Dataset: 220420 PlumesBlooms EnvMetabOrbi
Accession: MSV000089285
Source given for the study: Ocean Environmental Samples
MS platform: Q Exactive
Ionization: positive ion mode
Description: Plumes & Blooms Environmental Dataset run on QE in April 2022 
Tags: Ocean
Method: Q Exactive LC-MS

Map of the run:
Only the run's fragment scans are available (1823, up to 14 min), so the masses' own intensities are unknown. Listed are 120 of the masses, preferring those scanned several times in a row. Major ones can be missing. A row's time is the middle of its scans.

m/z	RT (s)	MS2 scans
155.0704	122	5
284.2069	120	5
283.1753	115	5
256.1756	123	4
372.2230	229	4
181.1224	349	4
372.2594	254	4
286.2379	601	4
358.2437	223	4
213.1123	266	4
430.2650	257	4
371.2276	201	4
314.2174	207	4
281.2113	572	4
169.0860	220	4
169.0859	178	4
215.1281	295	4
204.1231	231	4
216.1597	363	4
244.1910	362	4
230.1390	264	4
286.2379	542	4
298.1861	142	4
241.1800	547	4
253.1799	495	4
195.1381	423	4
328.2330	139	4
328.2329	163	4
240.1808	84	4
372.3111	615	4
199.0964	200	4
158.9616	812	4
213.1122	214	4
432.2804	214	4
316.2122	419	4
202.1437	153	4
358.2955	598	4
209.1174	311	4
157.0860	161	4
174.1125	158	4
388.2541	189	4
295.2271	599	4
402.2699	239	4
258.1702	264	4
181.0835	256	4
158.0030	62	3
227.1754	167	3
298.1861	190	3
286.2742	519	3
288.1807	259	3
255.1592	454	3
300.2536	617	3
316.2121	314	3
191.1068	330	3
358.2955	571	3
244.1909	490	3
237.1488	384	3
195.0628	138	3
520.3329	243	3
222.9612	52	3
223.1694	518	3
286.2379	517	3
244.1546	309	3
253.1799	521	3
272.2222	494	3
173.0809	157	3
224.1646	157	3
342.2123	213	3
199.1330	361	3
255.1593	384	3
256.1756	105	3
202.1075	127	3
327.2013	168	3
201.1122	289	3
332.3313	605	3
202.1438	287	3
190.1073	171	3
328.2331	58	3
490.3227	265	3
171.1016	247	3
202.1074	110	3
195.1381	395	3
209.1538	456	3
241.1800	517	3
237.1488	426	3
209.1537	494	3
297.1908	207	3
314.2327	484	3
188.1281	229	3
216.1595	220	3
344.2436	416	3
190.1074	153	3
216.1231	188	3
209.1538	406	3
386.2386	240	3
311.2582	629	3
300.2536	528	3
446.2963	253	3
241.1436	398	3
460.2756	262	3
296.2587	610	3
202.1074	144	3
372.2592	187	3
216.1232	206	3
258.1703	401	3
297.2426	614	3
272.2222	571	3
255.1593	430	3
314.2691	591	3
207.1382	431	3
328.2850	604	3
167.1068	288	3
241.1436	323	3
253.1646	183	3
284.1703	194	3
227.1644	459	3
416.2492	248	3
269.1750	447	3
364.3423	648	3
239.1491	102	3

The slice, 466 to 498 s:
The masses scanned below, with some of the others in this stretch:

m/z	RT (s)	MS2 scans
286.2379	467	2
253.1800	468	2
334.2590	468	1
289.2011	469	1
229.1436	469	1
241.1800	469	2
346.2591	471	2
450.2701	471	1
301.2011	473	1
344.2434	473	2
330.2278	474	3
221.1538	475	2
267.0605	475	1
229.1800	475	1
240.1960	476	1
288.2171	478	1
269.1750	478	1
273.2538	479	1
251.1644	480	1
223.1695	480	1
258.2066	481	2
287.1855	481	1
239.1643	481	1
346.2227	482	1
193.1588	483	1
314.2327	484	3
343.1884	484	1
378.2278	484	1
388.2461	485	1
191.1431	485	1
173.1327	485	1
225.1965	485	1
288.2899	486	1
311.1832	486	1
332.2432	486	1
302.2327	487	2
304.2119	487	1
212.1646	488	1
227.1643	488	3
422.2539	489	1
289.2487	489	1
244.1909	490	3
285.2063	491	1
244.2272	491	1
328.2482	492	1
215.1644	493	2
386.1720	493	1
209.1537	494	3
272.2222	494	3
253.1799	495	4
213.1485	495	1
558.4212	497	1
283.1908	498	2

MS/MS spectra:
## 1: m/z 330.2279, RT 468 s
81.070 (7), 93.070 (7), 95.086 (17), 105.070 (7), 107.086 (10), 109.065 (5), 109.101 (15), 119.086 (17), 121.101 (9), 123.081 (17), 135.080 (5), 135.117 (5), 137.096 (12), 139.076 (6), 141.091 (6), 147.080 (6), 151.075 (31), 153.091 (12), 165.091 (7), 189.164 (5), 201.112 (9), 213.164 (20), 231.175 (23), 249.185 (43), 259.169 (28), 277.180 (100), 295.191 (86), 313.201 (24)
Assigned product ions: 295.191 C17H27O4+, 277.180 C17H25O3+. Likely formula C17H28O5 ([M+NH4]+, ion C17H32NO5+).

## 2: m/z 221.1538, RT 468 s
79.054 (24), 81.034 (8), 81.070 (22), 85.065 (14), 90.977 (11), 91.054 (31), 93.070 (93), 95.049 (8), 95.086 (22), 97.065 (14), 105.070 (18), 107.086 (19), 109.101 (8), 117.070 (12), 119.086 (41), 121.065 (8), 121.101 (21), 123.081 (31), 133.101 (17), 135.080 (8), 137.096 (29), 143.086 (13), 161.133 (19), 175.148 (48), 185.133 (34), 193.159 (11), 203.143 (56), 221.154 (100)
Assigned product ions: 203.143 C14H19O+, 185.133 C14H17+, 175.148 C13H19+, 119.086 C9H11+, 93.070 C7H9+, 91.054 C7H7+. The ion is C14H21O2+.

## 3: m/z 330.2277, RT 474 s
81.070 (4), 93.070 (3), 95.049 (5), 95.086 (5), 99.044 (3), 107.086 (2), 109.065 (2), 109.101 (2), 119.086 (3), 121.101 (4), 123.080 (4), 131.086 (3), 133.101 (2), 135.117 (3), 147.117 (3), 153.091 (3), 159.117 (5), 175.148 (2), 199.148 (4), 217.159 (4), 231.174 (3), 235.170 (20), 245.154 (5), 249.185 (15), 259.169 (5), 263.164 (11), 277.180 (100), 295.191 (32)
Assigned product ions: 295.191 C17H27O4+, 277.180 C17H25O3+. The ion is C17H32NO5+.

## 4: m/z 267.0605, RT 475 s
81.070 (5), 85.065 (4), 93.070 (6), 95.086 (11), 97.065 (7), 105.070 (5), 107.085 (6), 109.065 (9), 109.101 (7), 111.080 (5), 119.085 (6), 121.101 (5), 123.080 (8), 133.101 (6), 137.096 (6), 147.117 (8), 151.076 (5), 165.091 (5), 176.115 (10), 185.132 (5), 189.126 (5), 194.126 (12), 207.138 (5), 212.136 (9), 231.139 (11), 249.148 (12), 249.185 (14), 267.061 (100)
Small ions: 109.065 C7H9O+, 97.065 C6H9O+, 85.065 C5H9O+, 81.070 C6H9+.

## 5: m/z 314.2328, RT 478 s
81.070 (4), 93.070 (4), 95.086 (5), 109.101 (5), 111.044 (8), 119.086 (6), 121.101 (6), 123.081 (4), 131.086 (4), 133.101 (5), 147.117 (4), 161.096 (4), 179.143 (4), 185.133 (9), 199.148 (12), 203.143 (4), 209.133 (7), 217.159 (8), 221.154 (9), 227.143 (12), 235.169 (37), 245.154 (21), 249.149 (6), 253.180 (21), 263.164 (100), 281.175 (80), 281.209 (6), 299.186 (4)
The ion is C17H32NO4+. A better scan would help confirm this. Some main peaks are unassigned, so the spectrum may be mixed.

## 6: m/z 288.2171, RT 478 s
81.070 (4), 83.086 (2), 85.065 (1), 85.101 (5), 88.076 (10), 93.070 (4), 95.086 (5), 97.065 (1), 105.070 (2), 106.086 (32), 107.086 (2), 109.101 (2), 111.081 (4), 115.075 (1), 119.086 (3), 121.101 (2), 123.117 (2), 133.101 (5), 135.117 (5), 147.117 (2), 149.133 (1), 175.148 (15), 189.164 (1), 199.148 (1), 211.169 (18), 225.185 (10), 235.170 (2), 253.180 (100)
Assigned product ions: 253.180 C15H25O3+, 225.185 C14H25O2+, 211.169 C13H23O2+, 175.148 C13H19+, 135.117 C10H15+, 95.086 C7H11+. The ion is C15H30NO4+.

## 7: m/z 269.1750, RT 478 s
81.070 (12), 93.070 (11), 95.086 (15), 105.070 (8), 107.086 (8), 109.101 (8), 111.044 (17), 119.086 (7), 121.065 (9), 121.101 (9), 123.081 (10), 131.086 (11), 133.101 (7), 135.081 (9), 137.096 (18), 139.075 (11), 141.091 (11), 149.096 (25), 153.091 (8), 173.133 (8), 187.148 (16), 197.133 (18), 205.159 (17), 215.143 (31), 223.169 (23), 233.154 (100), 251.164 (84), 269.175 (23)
Fragment formulas: 251.164 C15H23O3+, 233.154 C15H21O2+. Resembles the [M+H-H2O]+ spectrum of FA 18:2;O3 (m/z 311.2217); the precursor differs by -C3H6. That gives C15H25O4+. The scaffold is a hypothesis.

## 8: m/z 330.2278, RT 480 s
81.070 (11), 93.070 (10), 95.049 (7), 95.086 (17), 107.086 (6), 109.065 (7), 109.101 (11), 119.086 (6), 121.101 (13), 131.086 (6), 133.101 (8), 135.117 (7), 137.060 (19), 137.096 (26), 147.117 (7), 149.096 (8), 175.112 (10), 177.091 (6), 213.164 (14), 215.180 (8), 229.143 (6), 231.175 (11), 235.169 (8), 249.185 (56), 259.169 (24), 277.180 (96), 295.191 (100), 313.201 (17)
Assigned product ions: 295.191 C17H27O4+, 277.180 C17H25O3+, 249.185 C16H25O2+. The ion is C17H32NO5+.

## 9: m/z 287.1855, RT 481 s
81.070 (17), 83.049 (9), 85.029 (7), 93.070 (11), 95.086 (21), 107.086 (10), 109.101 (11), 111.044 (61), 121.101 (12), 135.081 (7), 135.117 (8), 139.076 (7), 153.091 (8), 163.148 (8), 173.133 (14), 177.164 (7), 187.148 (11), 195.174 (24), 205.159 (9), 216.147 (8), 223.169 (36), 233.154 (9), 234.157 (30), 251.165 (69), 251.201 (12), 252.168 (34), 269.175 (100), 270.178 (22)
Mass differences fit H2O to 269.175, 2 H2O to 251.165, CH2O2 + H2O to 223.169. Assigned product ions: 269.175 C15H25O4+, 251.165 C15H23O3+. Tentatively 4-oxopentadecanedioic acid, O=C(O)CCCCCCCCCCC(=O)CCC(=O)O or a related isomer (C15H26O5, [M+H]+).
Candidates for C15H26O5 [M+H]+, with the chance of each: 4-oxopentadecanedioic acid, O=C(O)CCCCCCCCCCC(=O)CCC(=O)O: 0.33; not listed: 0.67

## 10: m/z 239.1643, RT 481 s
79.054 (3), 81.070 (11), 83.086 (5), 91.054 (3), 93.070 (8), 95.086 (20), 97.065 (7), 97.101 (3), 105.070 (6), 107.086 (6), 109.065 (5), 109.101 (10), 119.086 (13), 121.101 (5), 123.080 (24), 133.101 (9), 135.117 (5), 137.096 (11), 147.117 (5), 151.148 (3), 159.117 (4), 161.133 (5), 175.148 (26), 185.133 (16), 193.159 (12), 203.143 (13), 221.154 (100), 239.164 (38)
Fragments: 221.154 C14H21O2+, 175.148 C13H19+, 123.080 C8H11O+, 95.086 C7H11+. The ion is C14H23O3+.

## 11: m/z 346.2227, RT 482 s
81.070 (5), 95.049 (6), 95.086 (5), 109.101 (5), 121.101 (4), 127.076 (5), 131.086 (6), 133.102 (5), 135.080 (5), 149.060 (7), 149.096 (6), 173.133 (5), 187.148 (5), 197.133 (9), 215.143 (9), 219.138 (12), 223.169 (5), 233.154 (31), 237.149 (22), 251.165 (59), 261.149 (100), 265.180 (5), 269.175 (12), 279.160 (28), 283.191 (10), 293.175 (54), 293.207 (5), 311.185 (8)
Fragment formulas: 293.175 C17H25O4+, 279.160 C16H23O4+, 261.149 C16H21O3+, 251.165 C15H23O3+, 237.149 C14H21O3+, 233.154 C15H21O2+. The ion is C17H32NO6+.

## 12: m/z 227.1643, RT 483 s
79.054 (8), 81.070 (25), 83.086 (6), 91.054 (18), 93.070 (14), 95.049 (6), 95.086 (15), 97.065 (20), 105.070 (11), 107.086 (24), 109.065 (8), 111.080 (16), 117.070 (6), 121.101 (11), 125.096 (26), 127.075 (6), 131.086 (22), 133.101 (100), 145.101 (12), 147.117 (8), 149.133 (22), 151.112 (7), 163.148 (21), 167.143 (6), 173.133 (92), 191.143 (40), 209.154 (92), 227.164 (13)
Fragment formulas: 209.154 C13H21O2+, 191.143 C13H19O+, 173.133 C13H17+, 125.096 C8H13O+. The ion is C13H23O3+.

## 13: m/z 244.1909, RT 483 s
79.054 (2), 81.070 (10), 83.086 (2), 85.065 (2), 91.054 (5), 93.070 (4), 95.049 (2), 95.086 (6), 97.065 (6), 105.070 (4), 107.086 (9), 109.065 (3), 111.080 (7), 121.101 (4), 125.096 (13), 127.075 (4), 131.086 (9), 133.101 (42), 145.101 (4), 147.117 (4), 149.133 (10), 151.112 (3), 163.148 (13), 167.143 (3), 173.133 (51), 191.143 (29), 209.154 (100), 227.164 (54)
Assigned ions: 227.164 C13H23O3+, 209.154 C13H21O2+, 173.133 C13H17+. The ion is C13H26NO3+.

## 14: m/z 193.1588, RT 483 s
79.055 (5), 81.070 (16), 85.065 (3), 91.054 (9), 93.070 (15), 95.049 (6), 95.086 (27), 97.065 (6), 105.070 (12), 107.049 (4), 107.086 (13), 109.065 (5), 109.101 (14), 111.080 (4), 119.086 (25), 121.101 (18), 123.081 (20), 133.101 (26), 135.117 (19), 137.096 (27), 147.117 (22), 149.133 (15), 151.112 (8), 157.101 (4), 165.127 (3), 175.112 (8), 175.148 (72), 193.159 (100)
Fragment formulas: 175.148 C13H19+, 147.117 C11H15+, 137.096 C9H13O+, 123.081 C8H11O+, 119.086 C9H11+, 95.086 C7H11+. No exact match. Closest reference: b-Caryophyllene oxide, C=C1CCC2OC2(C)CCC2C1CC2(C)C ([M+H]+ 221.1900), shifted by -28.0313 (-C2H4). Ion C13H21O+, neutral C13H20O. Treat the relationship as a lead only.

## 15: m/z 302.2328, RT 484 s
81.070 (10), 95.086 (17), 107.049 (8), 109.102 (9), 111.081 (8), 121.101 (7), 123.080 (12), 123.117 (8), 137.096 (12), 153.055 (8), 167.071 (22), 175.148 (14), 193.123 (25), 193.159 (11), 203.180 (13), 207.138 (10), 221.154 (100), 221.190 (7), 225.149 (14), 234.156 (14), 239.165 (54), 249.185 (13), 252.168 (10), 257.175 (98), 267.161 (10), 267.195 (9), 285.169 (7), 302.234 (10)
Fragment formulas: 257.175 C14H25O4+, 239.165 C14H23O3+, 221.154 C14H21O2+. Likely formula C16H28O4 ([M+NH4]+, ion C16H32NO4+).

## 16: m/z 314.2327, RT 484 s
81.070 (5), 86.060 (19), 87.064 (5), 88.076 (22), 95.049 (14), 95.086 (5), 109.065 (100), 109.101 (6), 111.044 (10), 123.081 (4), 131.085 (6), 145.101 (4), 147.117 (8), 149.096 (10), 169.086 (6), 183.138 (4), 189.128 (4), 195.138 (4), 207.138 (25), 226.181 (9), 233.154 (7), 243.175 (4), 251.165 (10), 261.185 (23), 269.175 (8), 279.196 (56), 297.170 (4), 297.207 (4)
Fragment formulas: 279.196 C17H27O3+, 109.065 C7H9O+. The ion is C17H32NO4+.

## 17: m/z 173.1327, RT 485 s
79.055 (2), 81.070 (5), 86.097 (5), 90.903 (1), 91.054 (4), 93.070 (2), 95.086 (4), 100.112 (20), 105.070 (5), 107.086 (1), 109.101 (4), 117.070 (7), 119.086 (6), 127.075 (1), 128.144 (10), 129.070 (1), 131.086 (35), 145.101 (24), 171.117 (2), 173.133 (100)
Mass differences fit C2H4 to 145.101, C3H6 to 131.086, C4H8 to 117.070, C5H8 to 105.070. Small ions: 145.101 C11H13+, 131.086 C10H11+, 119.086 C9H11+, 117.070 C9H9+, 105.070 C8H9+.

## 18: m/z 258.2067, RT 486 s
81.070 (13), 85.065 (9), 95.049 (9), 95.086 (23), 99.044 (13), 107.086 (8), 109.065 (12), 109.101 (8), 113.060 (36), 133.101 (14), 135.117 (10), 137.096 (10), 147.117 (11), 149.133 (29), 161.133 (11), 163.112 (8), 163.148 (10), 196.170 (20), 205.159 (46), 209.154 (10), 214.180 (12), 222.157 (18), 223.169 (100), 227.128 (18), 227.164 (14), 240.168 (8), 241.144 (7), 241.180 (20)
Assigned ions: 223.169 C14H23O2+, 205.159 C14H21O+. The ion is C14H28NO3+.

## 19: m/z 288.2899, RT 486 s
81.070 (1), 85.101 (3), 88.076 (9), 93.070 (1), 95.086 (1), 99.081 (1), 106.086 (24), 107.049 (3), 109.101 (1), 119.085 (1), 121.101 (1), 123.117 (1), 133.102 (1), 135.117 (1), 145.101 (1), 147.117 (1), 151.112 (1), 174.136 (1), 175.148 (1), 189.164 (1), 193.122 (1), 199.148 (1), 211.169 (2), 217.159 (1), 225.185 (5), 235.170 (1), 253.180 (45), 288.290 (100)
Best ion formula, uncertain: C17H38NO2+.

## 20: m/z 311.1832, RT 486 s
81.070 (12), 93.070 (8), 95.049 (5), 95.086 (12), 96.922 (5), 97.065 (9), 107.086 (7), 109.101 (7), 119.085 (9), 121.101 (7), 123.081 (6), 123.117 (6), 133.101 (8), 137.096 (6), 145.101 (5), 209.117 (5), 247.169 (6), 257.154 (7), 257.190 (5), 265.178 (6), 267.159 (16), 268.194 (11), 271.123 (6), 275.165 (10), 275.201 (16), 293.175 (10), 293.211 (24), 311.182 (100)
Mass differences fit CH2O2 to 265.178. Small ions: 119.085 C9H11+, 97.065 C6H9O+, 95.086 C7H11+, 93.070 C7H9+, 81.070 C6H9+.

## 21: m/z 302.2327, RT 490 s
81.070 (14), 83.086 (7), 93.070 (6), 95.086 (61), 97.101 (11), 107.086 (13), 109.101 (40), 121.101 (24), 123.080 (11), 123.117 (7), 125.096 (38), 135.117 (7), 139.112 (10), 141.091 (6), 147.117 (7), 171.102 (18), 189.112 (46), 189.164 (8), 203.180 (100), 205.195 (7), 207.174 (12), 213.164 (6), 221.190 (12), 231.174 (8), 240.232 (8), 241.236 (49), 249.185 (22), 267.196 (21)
Peaks explained: 203.180 C15H23+, 189.112 C9H17O4+, 109.101 C8H13+, 95.086 C7H11+. Likely formula C16H28O4 ([M+NH4]+, ion C16H32NO4+).

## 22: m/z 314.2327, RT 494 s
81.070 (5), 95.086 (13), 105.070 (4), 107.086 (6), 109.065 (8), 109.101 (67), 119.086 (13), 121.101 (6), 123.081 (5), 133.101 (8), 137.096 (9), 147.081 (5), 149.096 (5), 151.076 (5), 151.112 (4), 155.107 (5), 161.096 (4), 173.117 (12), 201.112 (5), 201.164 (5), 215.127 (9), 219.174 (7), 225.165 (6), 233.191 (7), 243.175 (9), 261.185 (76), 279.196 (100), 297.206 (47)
Peaks explained: 279.196 C17H27O3+, 261.185 C17H25O2+. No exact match. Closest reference: Isolactarorufin, CC1(C)CC2C(C1)C(C)(O)C13CC1(COC3=O)C2O ([M+NH4]+ 284.1856), shifted by +30.0470 (+C2H6). Ion C17H32NO4+, neutral C17H28O4. The formula is firmer than the structure.

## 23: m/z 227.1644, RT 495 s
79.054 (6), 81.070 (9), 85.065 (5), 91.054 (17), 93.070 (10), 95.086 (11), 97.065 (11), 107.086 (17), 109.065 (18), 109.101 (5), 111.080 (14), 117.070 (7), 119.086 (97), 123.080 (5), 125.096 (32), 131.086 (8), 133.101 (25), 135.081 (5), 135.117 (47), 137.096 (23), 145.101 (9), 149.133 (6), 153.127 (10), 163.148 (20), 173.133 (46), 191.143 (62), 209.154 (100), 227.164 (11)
Fragments: 209.154 C13H21O2+, 191.143 C13H19O+, 135.117 C10H15+, 119.086 C9H11+. The ion is C13H23O3+.

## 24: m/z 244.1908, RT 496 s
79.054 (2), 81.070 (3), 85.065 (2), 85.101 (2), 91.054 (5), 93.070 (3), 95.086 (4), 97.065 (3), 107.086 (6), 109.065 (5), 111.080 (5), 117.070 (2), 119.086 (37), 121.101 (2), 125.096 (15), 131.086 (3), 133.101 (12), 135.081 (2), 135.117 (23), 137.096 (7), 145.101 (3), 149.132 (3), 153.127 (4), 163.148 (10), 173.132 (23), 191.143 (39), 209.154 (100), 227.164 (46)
Fragment formulas: 227.164 C13H23O3+, 209.154 C13H21O2+, 191.143 C13H19O+, 173.132 C13H17+, 135.117 C10H15+, 119.086 C9H11+. The ion is C13H26NO3+.

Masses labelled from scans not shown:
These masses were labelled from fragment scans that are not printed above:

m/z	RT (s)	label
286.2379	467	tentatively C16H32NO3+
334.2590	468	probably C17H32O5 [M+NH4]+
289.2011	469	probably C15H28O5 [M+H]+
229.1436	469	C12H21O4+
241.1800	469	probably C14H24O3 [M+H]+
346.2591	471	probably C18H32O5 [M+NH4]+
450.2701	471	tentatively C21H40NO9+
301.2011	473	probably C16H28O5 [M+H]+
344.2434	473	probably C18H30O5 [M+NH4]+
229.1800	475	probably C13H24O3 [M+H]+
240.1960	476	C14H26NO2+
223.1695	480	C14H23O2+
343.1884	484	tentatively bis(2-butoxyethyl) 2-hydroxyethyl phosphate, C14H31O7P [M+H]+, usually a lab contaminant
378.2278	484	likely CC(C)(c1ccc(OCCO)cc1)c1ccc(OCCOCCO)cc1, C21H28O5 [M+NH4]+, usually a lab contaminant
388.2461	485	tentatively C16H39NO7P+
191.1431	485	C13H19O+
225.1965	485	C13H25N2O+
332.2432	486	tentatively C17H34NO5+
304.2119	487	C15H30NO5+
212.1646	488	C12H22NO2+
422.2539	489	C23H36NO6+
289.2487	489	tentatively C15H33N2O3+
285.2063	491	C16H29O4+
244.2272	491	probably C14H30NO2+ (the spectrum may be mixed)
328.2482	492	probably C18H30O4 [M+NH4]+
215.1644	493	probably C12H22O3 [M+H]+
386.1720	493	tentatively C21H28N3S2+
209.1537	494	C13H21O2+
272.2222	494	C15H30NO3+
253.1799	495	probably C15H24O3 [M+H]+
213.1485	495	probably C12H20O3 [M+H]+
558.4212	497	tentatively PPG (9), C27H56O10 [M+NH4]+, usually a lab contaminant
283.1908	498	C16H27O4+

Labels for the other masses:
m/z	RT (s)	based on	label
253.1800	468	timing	probably [M+H-2H2O]+ of the molecule that gives 289.2011 (C15H28O5)
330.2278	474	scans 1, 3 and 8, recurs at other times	probably C17H28O5 [M+NH4]+ (perhaps background, or a peak's tail)
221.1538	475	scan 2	C14H21O2+
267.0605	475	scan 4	unknown
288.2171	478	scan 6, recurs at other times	C15H30NO4+ (perhaps background, or a peak's tail)
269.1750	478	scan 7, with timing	probably [M+H-H2O]+ of the molecule that gives 287.1855 (tentatively 4-oxopentadecanedioic acid or an isomer)
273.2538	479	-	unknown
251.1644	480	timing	probably [M+H-2H2O]+ of the molecule that gives 287.1855 (tentatively 4-oxopentadecanedioic acid or an isomer)
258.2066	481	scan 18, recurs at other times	C14H28NO3+ (perhaps background, or a peak's tail)
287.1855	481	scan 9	tentatively 4-oxopentadecanedioic acid or an isomer, C15H26O5 [M+H]+
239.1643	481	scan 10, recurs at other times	C14H23O3+ (perhaps background, or a peak's tail)
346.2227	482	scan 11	C17H32NO6+
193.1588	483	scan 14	probably C13H20O [M+H]+
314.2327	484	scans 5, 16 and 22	probably C17H28O4 [M+NH4]+
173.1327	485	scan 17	unknown
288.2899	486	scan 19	tentatively C17H38NO2+
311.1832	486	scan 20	unknown
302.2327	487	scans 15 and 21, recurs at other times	probably C16H28O4 [M+NH4]+ (perhaps background, or a peak's tail)
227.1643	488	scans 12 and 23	C13H23O3+
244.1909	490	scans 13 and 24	C13H26NO3+

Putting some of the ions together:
- At 469 s, 2 masses probably come from one molecule, C15H28O5: 289.2011 [M+H]+ and 253.1800 [M+H-2H2O]+.
- At 481 s, 3 masses probably come from one molecule, tentatively 4-oxopentadecanedioic acid or an isomer (C15H26O5): 287.1855 [M+H]+, 269.1750 [M+H-H2O]+ and 251.1644 [M+H-2H2O]+.